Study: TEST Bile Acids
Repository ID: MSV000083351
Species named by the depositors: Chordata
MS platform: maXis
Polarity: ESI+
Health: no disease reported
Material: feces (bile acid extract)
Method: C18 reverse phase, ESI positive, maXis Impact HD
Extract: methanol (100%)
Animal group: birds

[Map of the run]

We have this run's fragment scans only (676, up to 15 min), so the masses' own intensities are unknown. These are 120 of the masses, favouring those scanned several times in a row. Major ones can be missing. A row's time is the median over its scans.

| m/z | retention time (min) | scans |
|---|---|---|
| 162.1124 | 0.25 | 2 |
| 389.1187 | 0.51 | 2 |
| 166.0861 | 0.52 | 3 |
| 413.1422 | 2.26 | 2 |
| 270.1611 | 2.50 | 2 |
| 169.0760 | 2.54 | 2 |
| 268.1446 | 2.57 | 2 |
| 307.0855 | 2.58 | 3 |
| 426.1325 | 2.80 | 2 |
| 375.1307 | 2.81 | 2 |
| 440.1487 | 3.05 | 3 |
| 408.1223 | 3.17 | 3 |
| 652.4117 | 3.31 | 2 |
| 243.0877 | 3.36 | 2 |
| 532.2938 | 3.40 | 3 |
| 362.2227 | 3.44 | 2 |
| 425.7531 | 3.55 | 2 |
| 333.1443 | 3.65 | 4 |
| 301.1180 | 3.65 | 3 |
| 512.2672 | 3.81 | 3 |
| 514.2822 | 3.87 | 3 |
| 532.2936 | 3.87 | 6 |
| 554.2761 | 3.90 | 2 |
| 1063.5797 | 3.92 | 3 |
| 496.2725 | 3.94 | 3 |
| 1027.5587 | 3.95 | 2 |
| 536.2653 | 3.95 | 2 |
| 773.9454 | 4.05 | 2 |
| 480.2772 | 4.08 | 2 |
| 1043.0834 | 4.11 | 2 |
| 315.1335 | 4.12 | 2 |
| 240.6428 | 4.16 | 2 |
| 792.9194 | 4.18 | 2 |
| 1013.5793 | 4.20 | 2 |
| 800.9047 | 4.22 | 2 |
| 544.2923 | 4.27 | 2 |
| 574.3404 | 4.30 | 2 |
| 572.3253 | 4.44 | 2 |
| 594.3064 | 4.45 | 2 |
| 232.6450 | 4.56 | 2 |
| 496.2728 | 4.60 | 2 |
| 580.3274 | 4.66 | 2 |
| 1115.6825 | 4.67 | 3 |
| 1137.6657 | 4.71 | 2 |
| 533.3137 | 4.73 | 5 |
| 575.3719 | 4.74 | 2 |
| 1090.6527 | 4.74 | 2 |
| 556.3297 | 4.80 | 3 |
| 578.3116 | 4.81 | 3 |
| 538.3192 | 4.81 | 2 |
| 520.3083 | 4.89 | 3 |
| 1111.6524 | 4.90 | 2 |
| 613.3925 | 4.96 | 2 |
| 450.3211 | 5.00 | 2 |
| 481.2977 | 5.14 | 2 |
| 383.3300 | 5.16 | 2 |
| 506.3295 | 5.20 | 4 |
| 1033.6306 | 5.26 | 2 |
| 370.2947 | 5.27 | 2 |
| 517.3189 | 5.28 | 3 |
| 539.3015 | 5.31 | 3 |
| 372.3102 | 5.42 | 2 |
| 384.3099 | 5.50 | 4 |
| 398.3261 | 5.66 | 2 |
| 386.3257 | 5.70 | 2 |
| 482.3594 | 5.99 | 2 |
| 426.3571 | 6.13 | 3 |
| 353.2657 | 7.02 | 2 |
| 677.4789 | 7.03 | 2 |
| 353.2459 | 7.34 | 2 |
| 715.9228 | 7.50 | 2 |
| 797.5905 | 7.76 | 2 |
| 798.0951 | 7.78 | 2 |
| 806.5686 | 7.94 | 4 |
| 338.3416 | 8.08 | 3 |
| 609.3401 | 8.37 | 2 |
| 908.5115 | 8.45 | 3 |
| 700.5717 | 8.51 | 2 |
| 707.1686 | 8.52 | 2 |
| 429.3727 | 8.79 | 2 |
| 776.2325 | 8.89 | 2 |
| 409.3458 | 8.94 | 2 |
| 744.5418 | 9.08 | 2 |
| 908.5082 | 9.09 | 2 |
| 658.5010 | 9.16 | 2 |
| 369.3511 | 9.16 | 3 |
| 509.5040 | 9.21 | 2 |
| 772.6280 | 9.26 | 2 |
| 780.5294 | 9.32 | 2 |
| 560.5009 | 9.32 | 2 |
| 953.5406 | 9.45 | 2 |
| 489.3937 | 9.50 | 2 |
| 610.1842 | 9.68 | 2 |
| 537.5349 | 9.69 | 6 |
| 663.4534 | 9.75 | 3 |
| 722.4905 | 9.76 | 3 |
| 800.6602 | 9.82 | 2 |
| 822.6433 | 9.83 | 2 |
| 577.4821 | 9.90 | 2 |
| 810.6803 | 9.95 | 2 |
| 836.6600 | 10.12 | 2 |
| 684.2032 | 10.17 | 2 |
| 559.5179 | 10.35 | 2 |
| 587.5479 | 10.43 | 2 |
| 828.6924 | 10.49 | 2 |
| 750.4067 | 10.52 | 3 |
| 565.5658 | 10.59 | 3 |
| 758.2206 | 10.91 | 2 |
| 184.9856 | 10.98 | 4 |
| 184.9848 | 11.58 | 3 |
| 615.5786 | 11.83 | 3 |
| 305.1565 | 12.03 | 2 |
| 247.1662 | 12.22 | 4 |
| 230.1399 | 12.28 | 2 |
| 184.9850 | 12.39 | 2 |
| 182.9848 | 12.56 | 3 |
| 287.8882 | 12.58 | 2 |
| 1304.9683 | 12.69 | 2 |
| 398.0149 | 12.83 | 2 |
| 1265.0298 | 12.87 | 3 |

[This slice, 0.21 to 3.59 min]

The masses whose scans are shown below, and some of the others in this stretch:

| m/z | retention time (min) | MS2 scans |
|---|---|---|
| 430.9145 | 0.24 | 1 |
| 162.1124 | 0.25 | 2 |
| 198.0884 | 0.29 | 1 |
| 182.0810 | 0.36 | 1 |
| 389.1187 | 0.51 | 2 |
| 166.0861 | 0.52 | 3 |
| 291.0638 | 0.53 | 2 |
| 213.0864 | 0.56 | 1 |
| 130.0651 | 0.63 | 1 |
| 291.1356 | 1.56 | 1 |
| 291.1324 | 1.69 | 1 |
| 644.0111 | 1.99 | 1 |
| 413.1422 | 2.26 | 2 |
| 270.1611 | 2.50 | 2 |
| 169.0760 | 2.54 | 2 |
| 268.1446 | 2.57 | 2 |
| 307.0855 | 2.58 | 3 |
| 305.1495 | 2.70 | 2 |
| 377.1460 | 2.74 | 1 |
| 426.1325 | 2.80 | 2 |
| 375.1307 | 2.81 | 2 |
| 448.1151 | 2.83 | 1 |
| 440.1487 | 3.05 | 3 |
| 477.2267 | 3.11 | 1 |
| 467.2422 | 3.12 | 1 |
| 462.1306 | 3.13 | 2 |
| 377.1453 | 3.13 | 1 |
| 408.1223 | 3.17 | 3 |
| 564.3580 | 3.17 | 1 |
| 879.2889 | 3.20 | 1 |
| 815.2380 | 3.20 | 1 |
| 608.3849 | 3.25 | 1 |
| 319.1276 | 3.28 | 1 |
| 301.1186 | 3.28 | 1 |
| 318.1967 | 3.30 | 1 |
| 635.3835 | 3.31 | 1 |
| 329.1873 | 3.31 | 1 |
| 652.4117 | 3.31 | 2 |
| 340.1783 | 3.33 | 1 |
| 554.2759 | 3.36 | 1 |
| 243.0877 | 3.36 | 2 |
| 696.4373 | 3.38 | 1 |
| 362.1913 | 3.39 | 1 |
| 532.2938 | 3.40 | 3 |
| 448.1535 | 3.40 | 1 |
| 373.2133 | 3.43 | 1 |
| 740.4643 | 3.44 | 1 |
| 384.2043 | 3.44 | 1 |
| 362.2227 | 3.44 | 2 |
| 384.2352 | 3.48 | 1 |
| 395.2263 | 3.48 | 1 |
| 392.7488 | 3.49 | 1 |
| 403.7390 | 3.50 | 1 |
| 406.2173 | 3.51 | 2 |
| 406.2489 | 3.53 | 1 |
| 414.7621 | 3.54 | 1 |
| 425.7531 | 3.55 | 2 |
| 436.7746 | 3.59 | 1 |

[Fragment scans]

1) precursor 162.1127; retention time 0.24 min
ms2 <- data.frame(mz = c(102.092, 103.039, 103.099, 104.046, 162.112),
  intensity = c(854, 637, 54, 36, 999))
The ion is C7H16NO3+. Likely class: Organonitrogen compounds.
Assigned peaks: 102.092 = C5H12NO+ | 103.039 = C4H7O3+ | 162.112 = C7H16NO3+ (precursor)

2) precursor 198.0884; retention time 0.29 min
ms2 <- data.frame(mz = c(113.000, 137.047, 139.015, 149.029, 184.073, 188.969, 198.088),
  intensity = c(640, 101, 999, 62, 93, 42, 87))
Losses from the precursor: C3H9N to 139.015. Ranked ion formulas (unconfirmed): C6H17NO4P+, score 0.27.

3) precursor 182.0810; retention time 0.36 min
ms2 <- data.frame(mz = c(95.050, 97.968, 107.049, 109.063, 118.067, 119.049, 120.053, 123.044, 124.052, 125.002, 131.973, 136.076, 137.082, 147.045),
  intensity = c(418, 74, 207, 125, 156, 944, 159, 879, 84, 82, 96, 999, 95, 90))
C9H12NO3+; most likely C9H11NO3 as [M+H]+. No structure assigned. A better scan would help confirm this.
Assigned peaks: 95.050 = C6H7O+ | 107.049 = C7H7O+ | 119.049 = C8H7O+ | 123.044 = C7H7O2+ | 136.076 = C8H10NO+
Possible structures for C9H11NO3 [M+H]+ (probability): Tyrosine, NC(Cc1ccc(O)cc1)C(=O)O (0.27) | Adrenalone, CNCC(=O)c1ccc(O)c(O)c1 (0.03) | o-Tyrosine, NC(Cc1ccccc1O)C(=O)O (0.03) | none of these (0.67)

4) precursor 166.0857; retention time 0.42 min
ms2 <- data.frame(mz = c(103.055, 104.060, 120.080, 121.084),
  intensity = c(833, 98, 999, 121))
C9H11NO2, seen as [M+H]+; assigned to Phenylalanine, NC(Cc1ccccc1)C(=O)O. Likely class: Carboxylic acids and derivatives.
Assigned peaks: 103.055 = C8H7+ | 120.080 = C8H10N+ phenylalanine immonium
Possible structures for C9H11NO2 [M+H]+ (probability): Phenylalanine, NC(Cc1ccccc1)C(=O)O (0.92) | none of these (0.08)

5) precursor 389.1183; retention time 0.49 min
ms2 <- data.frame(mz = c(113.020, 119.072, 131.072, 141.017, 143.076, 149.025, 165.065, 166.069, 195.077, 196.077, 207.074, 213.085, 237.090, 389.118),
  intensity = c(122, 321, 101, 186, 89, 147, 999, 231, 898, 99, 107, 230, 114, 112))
C15H21N2O10+; most likely C15H20N2O10 as [M+H]+. No structure assigned.
Assigned peaks: 119.072 = C8H9N+• | 131.072 = C9H9N+• | 141.017 = C6H5O4+ | 165.065 = C8H9N2O2+ | 195.077 = C9H11N2O3+ | 389.118 = C15H21N2O10+ (precursor)

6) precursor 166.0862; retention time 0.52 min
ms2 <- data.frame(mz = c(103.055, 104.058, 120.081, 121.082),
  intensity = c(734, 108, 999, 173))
C9H11NO2, seen as [M+H]+; assigned to Phenylalanine, NC(Cc1ccccc1)C(=O)O. Likely class: Carboxylic acids and derivatives.
Assigned peaks: 103.055 = C8H7+ | 120.081 = C8H10N+ phenylalanine immonium
Possible structures for C9H11NO2 [M+H]+ (probability): Phenylalanine, NC(Cc1ccccc1)C(=O)O (0.92) | none of these (0.08)

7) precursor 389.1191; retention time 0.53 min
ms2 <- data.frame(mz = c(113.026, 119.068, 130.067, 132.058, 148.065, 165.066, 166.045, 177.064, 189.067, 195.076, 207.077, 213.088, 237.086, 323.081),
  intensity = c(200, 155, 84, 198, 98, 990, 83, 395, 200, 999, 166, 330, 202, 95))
C15H21N2O10+; most likely C15H20N2O10 as [M+H]+. No structure assigned. Likely class: Organooxygen compounds.
Assigned peaks: 165.066 = C8H9N2O2+ | 195.076 = C9H11N2O3+ | 207.077 = C10H11N2O3+ | 237.086 = C11H13N2O4+

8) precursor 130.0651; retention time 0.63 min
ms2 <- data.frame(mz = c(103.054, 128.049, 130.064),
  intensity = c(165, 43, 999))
The ion is C9H8N+.
Assigned peaks: 103.054 = C8H7+ | 130.064 = C9H8N+ (precursor)

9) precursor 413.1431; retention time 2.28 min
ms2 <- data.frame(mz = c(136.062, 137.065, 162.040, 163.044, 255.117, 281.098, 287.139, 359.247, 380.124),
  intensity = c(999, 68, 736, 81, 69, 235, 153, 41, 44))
[M+H]+ of C15H20N6O8, probably N6-Threonylcarbamoyladenosine, CC(O)C(NC(=O)Nc1ncnc2c1ncn2C1OC(CO)C(O)C1O)C(=O)O. Likely class: Purine nucleosides.
Assigned peaks: 136.062 = C5H6N5+ protonated adenine | 281.098 = C10H13N6O4+ (*n1cnc2c(NC(=O)NC(C(=O)O)C(C)O)ncnc21)
Possible structures for C15H20N6O8 [M+H]+ (probability): N6-Threonylcarbamoyladenosine, CC(O)C(NC(=O)Nc1ncnc2c1ncn2C1OC(CO)C(O)C1O)C(=O)O (0.73) | none of these (0.27)

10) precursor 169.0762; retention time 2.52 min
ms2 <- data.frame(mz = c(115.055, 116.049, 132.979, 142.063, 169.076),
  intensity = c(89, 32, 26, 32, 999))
C11H9N2+; most likely C11H8N2 as [M+H]+. No structure assigned.

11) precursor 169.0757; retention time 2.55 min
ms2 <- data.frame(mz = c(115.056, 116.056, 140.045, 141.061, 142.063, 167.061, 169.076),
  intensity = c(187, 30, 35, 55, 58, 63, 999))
The ion is C11H9N2+. A better scan would help confirm this.

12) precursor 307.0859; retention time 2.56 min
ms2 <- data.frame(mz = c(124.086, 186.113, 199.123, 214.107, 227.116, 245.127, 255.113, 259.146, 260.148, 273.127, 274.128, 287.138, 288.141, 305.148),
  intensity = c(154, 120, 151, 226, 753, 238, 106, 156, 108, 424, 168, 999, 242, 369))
Best ion formula, uncertain: C13H15N4O3S+. Some main peaks are unassigned, so the spectrum may be mixed.

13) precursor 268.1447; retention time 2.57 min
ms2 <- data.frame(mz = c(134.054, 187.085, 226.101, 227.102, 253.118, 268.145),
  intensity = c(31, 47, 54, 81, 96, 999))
Best ion formula, uncertain: C16H18N3O+. A better scan would help confirm this.

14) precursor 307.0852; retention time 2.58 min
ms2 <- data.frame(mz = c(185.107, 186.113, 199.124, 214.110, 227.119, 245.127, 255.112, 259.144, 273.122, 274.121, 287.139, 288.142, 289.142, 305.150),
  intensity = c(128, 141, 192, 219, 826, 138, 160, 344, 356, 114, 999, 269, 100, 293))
Best ion formula, uncertain: C13H15N4O3S+. Some main peaks are unassigned, so the spectrum may be mixed.

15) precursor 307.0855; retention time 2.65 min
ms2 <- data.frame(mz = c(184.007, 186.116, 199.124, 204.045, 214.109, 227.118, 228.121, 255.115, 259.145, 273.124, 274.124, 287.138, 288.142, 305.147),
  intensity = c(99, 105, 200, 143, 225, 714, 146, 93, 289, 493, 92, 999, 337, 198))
Best ion formula, uncertain: C13H15N4O3S+. Some main peaks are unassigned, so the spectrum may be mixed.

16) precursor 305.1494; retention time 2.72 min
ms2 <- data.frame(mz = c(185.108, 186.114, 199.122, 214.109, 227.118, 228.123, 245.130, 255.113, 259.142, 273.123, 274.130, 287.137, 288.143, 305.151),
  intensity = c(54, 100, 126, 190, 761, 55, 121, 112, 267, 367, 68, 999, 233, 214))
Best ion formula, uncertain: C16H21N2O4+.
Assigned peaks: 186.114 = C12H14N2+• | 199.122 = C13H15N2+ | 214.109 = C13H14N2O+• | 227.118 = C14H15N2O+ | 255.113 = C15H15N2O2+ | 273.123 = C15H17N2O3+ | 305.151 = C16H21N2O4+ (precursor)

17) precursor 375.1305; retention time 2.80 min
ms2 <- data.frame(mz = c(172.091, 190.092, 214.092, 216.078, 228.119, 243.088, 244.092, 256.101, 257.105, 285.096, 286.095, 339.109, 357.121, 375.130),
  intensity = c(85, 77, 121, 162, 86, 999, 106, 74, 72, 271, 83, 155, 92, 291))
C17H19N4O6+; most likely C17H18N4O6 as [M+H]+. No structure assigned. Likely class: Pteridines and derivatives.
Assigned peaks: 216.078 = C13H12O3+• | 243.088 = C12H11N4O2+ | 285.096 = C11H15N3O6+• | 339.109 = C17H15N4O4+ | 375.130 = C17H19N4O6+ (precursor)
Possible structures for C17H18N4O6 [M+H]+ (probability): Cc1cc2nc3c(=O)[nH]c(=O)nc-3n(CC(O)C(O)C(=O)CO)c2cc1C (0.27) | Cc1cc2nc3c(=O)[nH]c(=O)nc-3n(CC3OC(O)C(O)C3O)c2cc1C (0.06) | none of these (0.67)

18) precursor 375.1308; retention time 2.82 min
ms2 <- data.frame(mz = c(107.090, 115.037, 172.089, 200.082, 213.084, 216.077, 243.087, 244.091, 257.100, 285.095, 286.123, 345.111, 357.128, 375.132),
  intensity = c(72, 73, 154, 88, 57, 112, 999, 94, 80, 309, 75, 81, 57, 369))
C17H19N4O6+; most likely C17H18N4O6 as [M+H]+. No structure assigned. Likely class: Pteridines and derivatives. A better scan would help confirm this.
Assigned peaks: 200.082 = C11H10N3O+ | 216.077 = C11H10N3O2+ | 243.087 = C12H11N4O2+ | 285.095 = C11H15N3O6+• | 375.132 = C17H19N4O6+ (precursor)
Possible structures for C17H18N4O6 [M+H]+ (probability): Cc1cc2nc3c(=O)[nH]c(=O)nc-3n(CC(O)C(O)C(=O)CO)c2cc1C (0.24) | Cc1cc2nc3c(=O)[nH]c(=O)nc-3n(CC3OC(O)C(O)C3O)c2cc1C (0.06) | none of these (0.70)

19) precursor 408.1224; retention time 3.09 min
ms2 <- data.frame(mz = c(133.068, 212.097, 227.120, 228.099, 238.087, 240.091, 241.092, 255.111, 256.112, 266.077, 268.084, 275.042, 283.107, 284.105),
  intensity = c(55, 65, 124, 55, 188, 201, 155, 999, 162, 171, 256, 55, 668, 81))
C18H22N3O6S+; most likely C18H21N3O6S as [M+H]+. No structure assigned.
Assigned peaks: 133.068 = C6H13OS+ | 241.092 = C15H15NS+• | 255.111 = C15H15N2O2+ | 266.077 = C11H12N3O5+ | 283.107 = C16H15N2O3+ | 284.105 = C12H18N3O3S+

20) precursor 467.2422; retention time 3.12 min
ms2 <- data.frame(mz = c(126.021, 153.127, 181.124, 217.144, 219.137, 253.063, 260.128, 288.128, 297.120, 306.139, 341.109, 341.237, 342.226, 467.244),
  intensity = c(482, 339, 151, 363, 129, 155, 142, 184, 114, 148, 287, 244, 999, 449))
Fragments with one fitting formula: 153.127 C10H17O+.

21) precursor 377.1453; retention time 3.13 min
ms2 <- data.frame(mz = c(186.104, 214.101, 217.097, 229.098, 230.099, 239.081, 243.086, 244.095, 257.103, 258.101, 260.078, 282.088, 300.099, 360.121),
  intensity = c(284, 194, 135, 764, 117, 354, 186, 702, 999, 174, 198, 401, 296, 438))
[M+H]+ of C17H20N4O6, probably Riboflavin, Cc1cc2nc3c(=O)[nH]c(=O)nc-3n(CC(O)C(O)C(O)CO)c2cc1C. Likely class: Pteridines and derivatives.
Assigned peaks: 186.104 = C13H14O+• | 217.097 = C12H13N2O2+ | 229.098 = C13H13N2O2+ | 239.081 = C14H11N2O2+ | 243.086 = C11H15O6+ | 260.078 = C13H12N2O4+• | 282.088 = C15H12N3O3+
Possible structures for C17H20N4O6 [M+H]+ (probability): Riboflavin, Cc1cc2nc3c(=O)[nH]c(=O)nc-3n(CC(O)C(O)C(O)CO)c2cc1C (0.78) | none of these (0.22)

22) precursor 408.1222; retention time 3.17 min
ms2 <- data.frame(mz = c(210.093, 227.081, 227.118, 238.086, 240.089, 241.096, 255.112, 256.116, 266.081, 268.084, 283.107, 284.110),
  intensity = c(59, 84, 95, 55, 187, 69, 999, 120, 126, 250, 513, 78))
C18H22N3O6S+; most likely C18H21N3O6S as [M+H]+. No structure assigned.
Assigned peaks: 227.081 = C13H11N2O2+ | 227.118 = C14H15N2O+ | 240.089 = C14H12N2O2+• | 241.096 = C14H13N2O2+ | 255.112 = C15H15N2O2+ | 283.107 = C16H15N2O3+

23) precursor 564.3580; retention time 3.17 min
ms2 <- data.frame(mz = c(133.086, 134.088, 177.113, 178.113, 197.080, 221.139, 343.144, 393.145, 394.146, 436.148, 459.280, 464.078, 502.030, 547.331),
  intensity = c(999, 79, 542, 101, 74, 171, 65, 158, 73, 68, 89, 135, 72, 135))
[M+NH4]+ of C24H50O13, probably dodecaethylene glycol, OCCOCCOCCOCCOCCOCCOCCOCCOCCOCCOCCOCCO. Likely class: Organooxygen compounds.
Assigned peaks: 133.086 = C6H13O3+ (*CCOCCOCCO) | 197.080 = C10H13O4+ | 221.139 = C10H21O5+ (*CCOCCOCCOCCOCCO) | 459.280 = C20H43O11+ (*OCCOCCOCCOCCOCCOCCOCCOCCOCCOCCO) | 547.331 = C24H51O13+
Possible structures for C24H50O13 [M+NH4]+ (probability): dodecaethylene glycol, OCCOCCOCCOCCOCCOCCOCCOCCOCCOCCOCCOCCO (0.79) | OCCOCCOCCOCCOCCOCCCCOCCOCCOCCOCCOCCOO (0.04) | none of these (0.17)

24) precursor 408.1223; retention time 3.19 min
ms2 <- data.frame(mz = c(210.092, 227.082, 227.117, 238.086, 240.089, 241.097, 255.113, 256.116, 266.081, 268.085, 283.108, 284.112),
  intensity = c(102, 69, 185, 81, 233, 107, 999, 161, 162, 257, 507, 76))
C18H22N3O6S+; most likely C18H21N3O6S as [M+H]+. No structure assigned.
Assigned peaks: 227.117 = C14H15N2O+ | 241.097 = C14H13N2O2+ | 255.113 = C15H15N2O2+ | 283.108 = C16H15N2O3+

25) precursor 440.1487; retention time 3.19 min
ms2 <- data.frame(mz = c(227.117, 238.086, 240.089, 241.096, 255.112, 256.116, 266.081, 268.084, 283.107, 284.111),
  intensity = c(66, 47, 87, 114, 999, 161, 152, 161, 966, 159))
Ranked ion formulas (unconfirmed): C19H26N3O7S+, score 0.45.

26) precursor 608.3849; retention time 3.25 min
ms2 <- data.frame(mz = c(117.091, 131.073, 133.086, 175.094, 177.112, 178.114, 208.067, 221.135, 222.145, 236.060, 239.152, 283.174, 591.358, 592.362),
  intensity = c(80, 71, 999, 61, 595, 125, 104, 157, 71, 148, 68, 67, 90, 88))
Tentatively HO-PEG13-OH, OCCOCCOCCOCCOCCOCCOCCOCCOCCOCCOCCOCCOCCO (C26H54O14, [M+NH4]+). Likely class: Organooxygen compounds.
Assigned peaks: 117.091 = C6H13O2+ | 133.086 = C6H13O3+ | 177.112 = C8H17O4+ | 283.174 = C12H27O7+ | 591.358 = C26H55O14+
Possible structures for C26H54O14 [M+NH4]+ (probability): HO-PEG13-OH, OCCOCCOCCOCCOCCOCCOCCOCCOCCOCCOCCOCCOCCO (0.70) | none of these (0.30)

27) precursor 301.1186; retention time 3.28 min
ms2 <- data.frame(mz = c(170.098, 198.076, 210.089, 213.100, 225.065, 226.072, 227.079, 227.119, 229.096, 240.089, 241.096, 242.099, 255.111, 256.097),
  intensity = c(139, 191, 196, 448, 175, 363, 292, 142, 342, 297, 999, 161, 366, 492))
Best ion formula, uncertain: C16H17N2O4+. This ion alone may not settle the call.
Assigned peaks: 198.076 = C9H12NO4+ | 210.089 = C11H14O4+• | 225.065 = C13H9N2O2+ | 229.096 = C13H13N2O2+ | 240.089 = C14H12N2O2+• | 241.096 = C14H13N2O2+ | 256.097 = C15H14NO3+

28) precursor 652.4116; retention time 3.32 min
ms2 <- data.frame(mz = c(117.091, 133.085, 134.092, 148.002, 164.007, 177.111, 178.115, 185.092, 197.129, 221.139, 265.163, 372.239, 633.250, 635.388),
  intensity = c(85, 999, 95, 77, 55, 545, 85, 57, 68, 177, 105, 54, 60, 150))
[M+NH4]+ of C28H58O15, probably HO-PEG14-OH, OCCOCCOCCOCCOCCOCCOCCOCCOCCOCCOCCOCCOCCOCCO. Likely class: Organooxygen compounds.
Assigned peaks: 117.091 = C6H13O2+ | 133.085 = C6H13O3+ (*CCOCCOCCO) | 177.111 = C8H17O4+ (*CCOCCOCCOCCO) | 221.139 = C10H21O5+ (*CCOCCOCCOCCOCCO) | 265.163 = C12H25O6+ (*CCOCCOCCOCCOCCOCCO)
Possible structures for C28H58O15 [M+NH4]+ (probability): HO-PEG14-OH, OCCOCCOCCOCCOCCOCCOCCOCCOCCOCCOCCOCCOCCOCCO (0.81) | none of these (0.19)

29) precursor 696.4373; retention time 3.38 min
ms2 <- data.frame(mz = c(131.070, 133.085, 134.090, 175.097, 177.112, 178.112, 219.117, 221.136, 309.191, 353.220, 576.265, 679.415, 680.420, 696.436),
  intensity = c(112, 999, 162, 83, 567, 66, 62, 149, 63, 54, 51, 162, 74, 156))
Tentatively HO-PEG15-OH, OCCOCCOCCOCCOCCOCCOCCOCCOCCOCCOCCOCCOCCOCCOCCO (C30H62O16, [M+NH4]+). Likely class: Organooxygen compounds.
Assigned peaks: 131.070 = C6H11O3+ | 133.085 = C6H13O3+ | 175.097 = C8H15O4+ | 177.112 = C8H17O4+ | 219.117 = C17H15+ | 309.191 = C14H29O7+ | 696.436 = C30H66NO16+ (precursor)
Possible structures for C30H62O16 [M+NH4]+ (probability): HO-PEG15-OH, OCCOCCOCCOCCOCCOCCOCCOCCOCCOCCOCCOCCOCCOCCOCCO (0.68) | none of these (0.32)

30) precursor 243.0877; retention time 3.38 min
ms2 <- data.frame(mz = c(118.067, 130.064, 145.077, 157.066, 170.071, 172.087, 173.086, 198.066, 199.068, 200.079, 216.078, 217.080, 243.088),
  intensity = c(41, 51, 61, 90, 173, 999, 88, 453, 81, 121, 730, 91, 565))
[M+H]+, C12H10N4O2, Cc1cc2nc3c(=O)[nH]c(=O)[nH]c3nc2cc1C, lumichrome [level 2]. Class: Organoheterocyclic compounds > Pteridines and derivatives.
Assigned peaks: 130.064 = C9H8N+ | 170.071 = C10H8N3+ | 172.087 = C10H10N3+ | 198.066 = C11H8N3O+ | 243.088 = C12H11N4O2+ (precursor)

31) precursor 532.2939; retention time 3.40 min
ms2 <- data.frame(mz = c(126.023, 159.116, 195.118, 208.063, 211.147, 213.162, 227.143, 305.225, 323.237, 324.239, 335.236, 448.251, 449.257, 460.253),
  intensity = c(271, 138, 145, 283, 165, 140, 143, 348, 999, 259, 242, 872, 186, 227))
C26H46NO8S+; most likely C26H45NO8S as [M+H]+. No structure assigned. Likely class: Steroids and steroid derivatives.
Assigned peaks: 208.063 = C7H14NO4S+ | 211.147 = C16H19+ | 227.143 = C16H19O+ | 305.225 = C23H29+ | 323.237 = C23H31O+ | 335.236 = C24H31O+ | 448.251 = C25H38NO4S+
Possible structures for C26H45NO8S [M+H]+ (probability): CC(CCC(=O)NCCS(=O)(=O)O)C1CCC2(O)C3C(O)CC4CC(O)CC(O)C4(C)C3CCC12C (0.10) | CC(CCC(=O)NCCS(=O)(=O)O)C1CCC2C3C(O)CC4C(O)C(O)CCC4(C)C3CC(O)C12C (0.08) | CC(CCC(=O)NCCS(=O)(=O)O)C1CCC2C3C(O)CC4CC(O)CCC4(CO)C3CC(O)C12C (in silico) (0.07) | none of these (0.75)

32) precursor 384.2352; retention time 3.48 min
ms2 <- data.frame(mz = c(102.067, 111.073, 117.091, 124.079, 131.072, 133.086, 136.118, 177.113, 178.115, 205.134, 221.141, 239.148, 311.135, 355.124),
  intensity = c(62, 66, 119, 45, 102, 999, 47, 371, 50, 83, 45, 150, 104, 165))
Fragments with one fitting formula: 133.086 C6H13O3+, 117.091 C6H13O2+. Commonly read as 133.086 (polyethylene glycol unit), though other structures fit.

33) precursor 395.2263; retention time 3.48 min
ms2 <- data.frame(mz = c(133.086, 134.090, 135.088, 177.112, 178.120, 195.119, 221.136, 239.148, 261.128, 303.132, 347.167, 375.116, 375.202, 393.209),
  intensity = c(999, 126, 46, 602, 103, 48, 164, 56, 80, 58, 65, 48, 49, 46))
Fragments with one fitting formula: 133.086 C6H13O3+. Commonly read as 133.086 (polyethylene glycol unit), though other structures fit. Ranked ion formulas (unconfirmed): C18H35O9+, score 0.26.

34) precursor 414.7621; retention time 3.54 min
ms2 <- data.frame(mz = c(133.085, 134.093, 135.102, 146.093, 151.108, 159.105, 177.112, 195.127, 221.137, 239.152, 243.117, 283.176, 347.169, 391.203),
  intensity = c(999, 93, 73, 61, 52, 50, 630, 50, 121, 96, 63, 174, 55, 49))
Fragments with one fitting formula: 135.102 C6H15O3+, 133.085 C6H13O3+. Commonly read as 133.085 (polyethylene glycol unit), though other structures fit.

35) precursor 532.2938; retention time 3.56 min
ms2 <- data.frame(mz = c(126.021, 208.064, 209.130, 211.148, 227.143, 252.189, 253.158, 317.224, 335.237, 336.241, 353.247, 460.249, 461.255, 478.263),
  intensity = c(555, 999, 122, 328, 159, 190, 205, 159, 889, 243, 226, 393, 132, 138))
C26H46NO8S+; most likely C26H45NO8S as [M+H]+. No structure assigned. Likely class: Steroids and steroid derivatives.
Assigned peaks: 126.021 = C2H8NO3S+ | 208.064 = C7H14NO4S+ | 211.148 = C16H19+ | 227.143 = C16H19O+ | 253.158 = C18H21O+ | 335.237 = C24H31O+ | 353.247 = C24H33O2+ | 460.249 = C26H38NO4S+ | 478.263 = C26H40NO5S+

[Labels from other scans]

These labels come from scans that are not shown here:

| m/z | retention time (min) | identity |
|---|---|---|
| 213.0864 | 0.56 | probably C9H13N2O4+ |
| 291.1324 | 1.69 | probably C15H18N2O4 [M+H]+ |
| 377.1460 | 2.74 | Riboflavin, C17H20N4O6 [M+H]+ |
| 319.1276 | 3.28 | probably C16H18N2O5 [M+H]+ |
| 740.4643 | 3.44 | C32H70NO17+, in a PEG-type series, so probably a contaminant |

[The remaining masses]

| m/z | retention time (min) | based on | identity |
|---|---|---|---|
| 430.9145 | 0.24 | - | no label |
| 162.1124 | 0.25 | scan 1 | C7H16NO3+ |
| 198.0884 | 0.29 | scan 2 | no label |
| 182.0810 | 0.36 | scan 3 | probably C9H11NO3 [M+H]+ |
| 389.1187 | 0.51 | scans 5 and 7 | probably C15H20N2O10 [M+H]+ |
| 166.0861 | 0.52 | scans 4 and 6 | Phenylalanine, C9H11NO2 [M+H]+ |
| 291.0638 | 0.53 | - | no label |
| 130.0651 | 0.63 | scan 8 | C9H8N+ |
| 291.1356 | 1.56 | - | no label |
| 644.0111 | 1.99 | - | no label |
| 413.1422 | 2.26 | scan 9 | likely N6-Threonylcarbamoyladenosine, C15H20N6O8 [M+H]+ |
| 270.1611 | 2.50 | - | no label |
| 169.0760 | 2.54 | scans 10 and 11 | probably C11H8N2 [M+H]+ |
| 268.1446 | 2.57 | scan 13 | tentatively C16H18N3O+ |
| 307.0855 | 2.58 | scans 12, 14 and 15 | tentatively C13H15N4O3S+ (the spectrum may be mixed) |
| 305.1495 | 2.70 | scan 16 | tentatively C16H21N2O4+ |
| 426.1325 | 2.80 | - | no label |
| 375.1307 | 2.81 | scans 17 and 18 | probably C17H18N4O6 [M+H]+ |
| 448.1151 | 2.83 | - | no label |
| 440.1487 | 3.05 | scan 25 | no label |
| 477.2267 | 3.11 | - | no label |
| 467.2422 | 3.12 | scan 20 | no label |
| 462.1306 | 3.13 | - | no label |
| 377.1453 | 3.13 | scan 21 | likely Riboflavin, C17H20N4O6 [M+H]+ |
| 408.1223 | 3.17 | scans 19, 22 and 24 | probably C18H21N3O6S [M+H]+ |
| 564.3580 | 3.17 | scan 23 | likely dodecaethylene glycol, C24H50O13 [M+NH4]+, usually a lab contaminant |
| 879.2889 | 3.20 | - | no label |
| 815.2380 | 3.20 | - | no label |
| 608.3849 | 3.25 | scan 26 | tentatively HO-PEG13-OH, C26H54O14 [M+NH4]+, usually a lab contaminant |
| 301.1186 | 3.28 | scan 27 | tentatively C16H17N2O4+ |
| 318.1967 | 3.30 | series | probably an ethoxylated polymer, in a series with steps of C2H4O |
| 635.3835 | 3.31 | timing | probably [M+H]+ of the molecule that gives 652.4117 (likely HO-PEG14-OH), usually a lab contaminant |
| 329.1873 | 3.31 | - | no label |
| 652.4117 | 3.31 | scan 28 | likely HO-PEG14-OH, C28H58O15 [M+NH4]+, usually a lab contaminant |
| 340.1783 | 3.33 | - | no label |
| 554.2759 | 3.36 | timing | probably [M+Na]+ of the molecule that gives 532.2938 (C26H45NO8S) |
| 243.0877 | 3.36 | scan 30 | putatively lumichrome, C12H10N4O2 [M+H]+ |
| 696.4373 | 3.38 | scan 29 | tentatively HO-PEG15-OH, C30H62O16 [M+NH4]+, usually a lab contaminant |
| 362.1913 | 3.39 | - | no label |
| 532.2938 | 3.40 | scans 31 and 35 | probably C26H45NO8S [M+H]+ |
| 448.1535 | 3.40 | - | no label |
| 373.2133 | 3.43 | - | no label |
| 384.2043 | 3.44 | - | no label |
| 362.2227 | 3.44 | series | probably an ethoxylated polymer, in a series with steps of C2H4O |
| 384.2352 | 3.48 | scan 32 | no label |
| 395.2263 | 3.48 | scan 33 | no label |
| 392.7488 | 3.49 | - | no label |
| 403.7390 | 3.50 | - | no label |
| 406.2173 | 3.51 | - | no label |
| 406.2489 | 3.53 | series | probably an ethoxylated polymer, in a series with steps of C2H4O |
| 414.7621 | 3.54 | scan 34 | no label |
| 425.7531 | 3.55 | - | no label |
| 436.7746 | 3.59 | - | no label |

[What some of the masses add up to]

- At 3.31 min, 2 masses probably come from one molecule, likely HO-PEG14-OH (C28H58O15), usually a lab contaminant: 652.4117 [M+NH4]+ and 635.3835 [M+H]+.
- At 3.40 min, 2 masses probably come from one molecule, C26H45NO8S: 532.2938 [M+H]+ and 554.2759 [M+Na]+.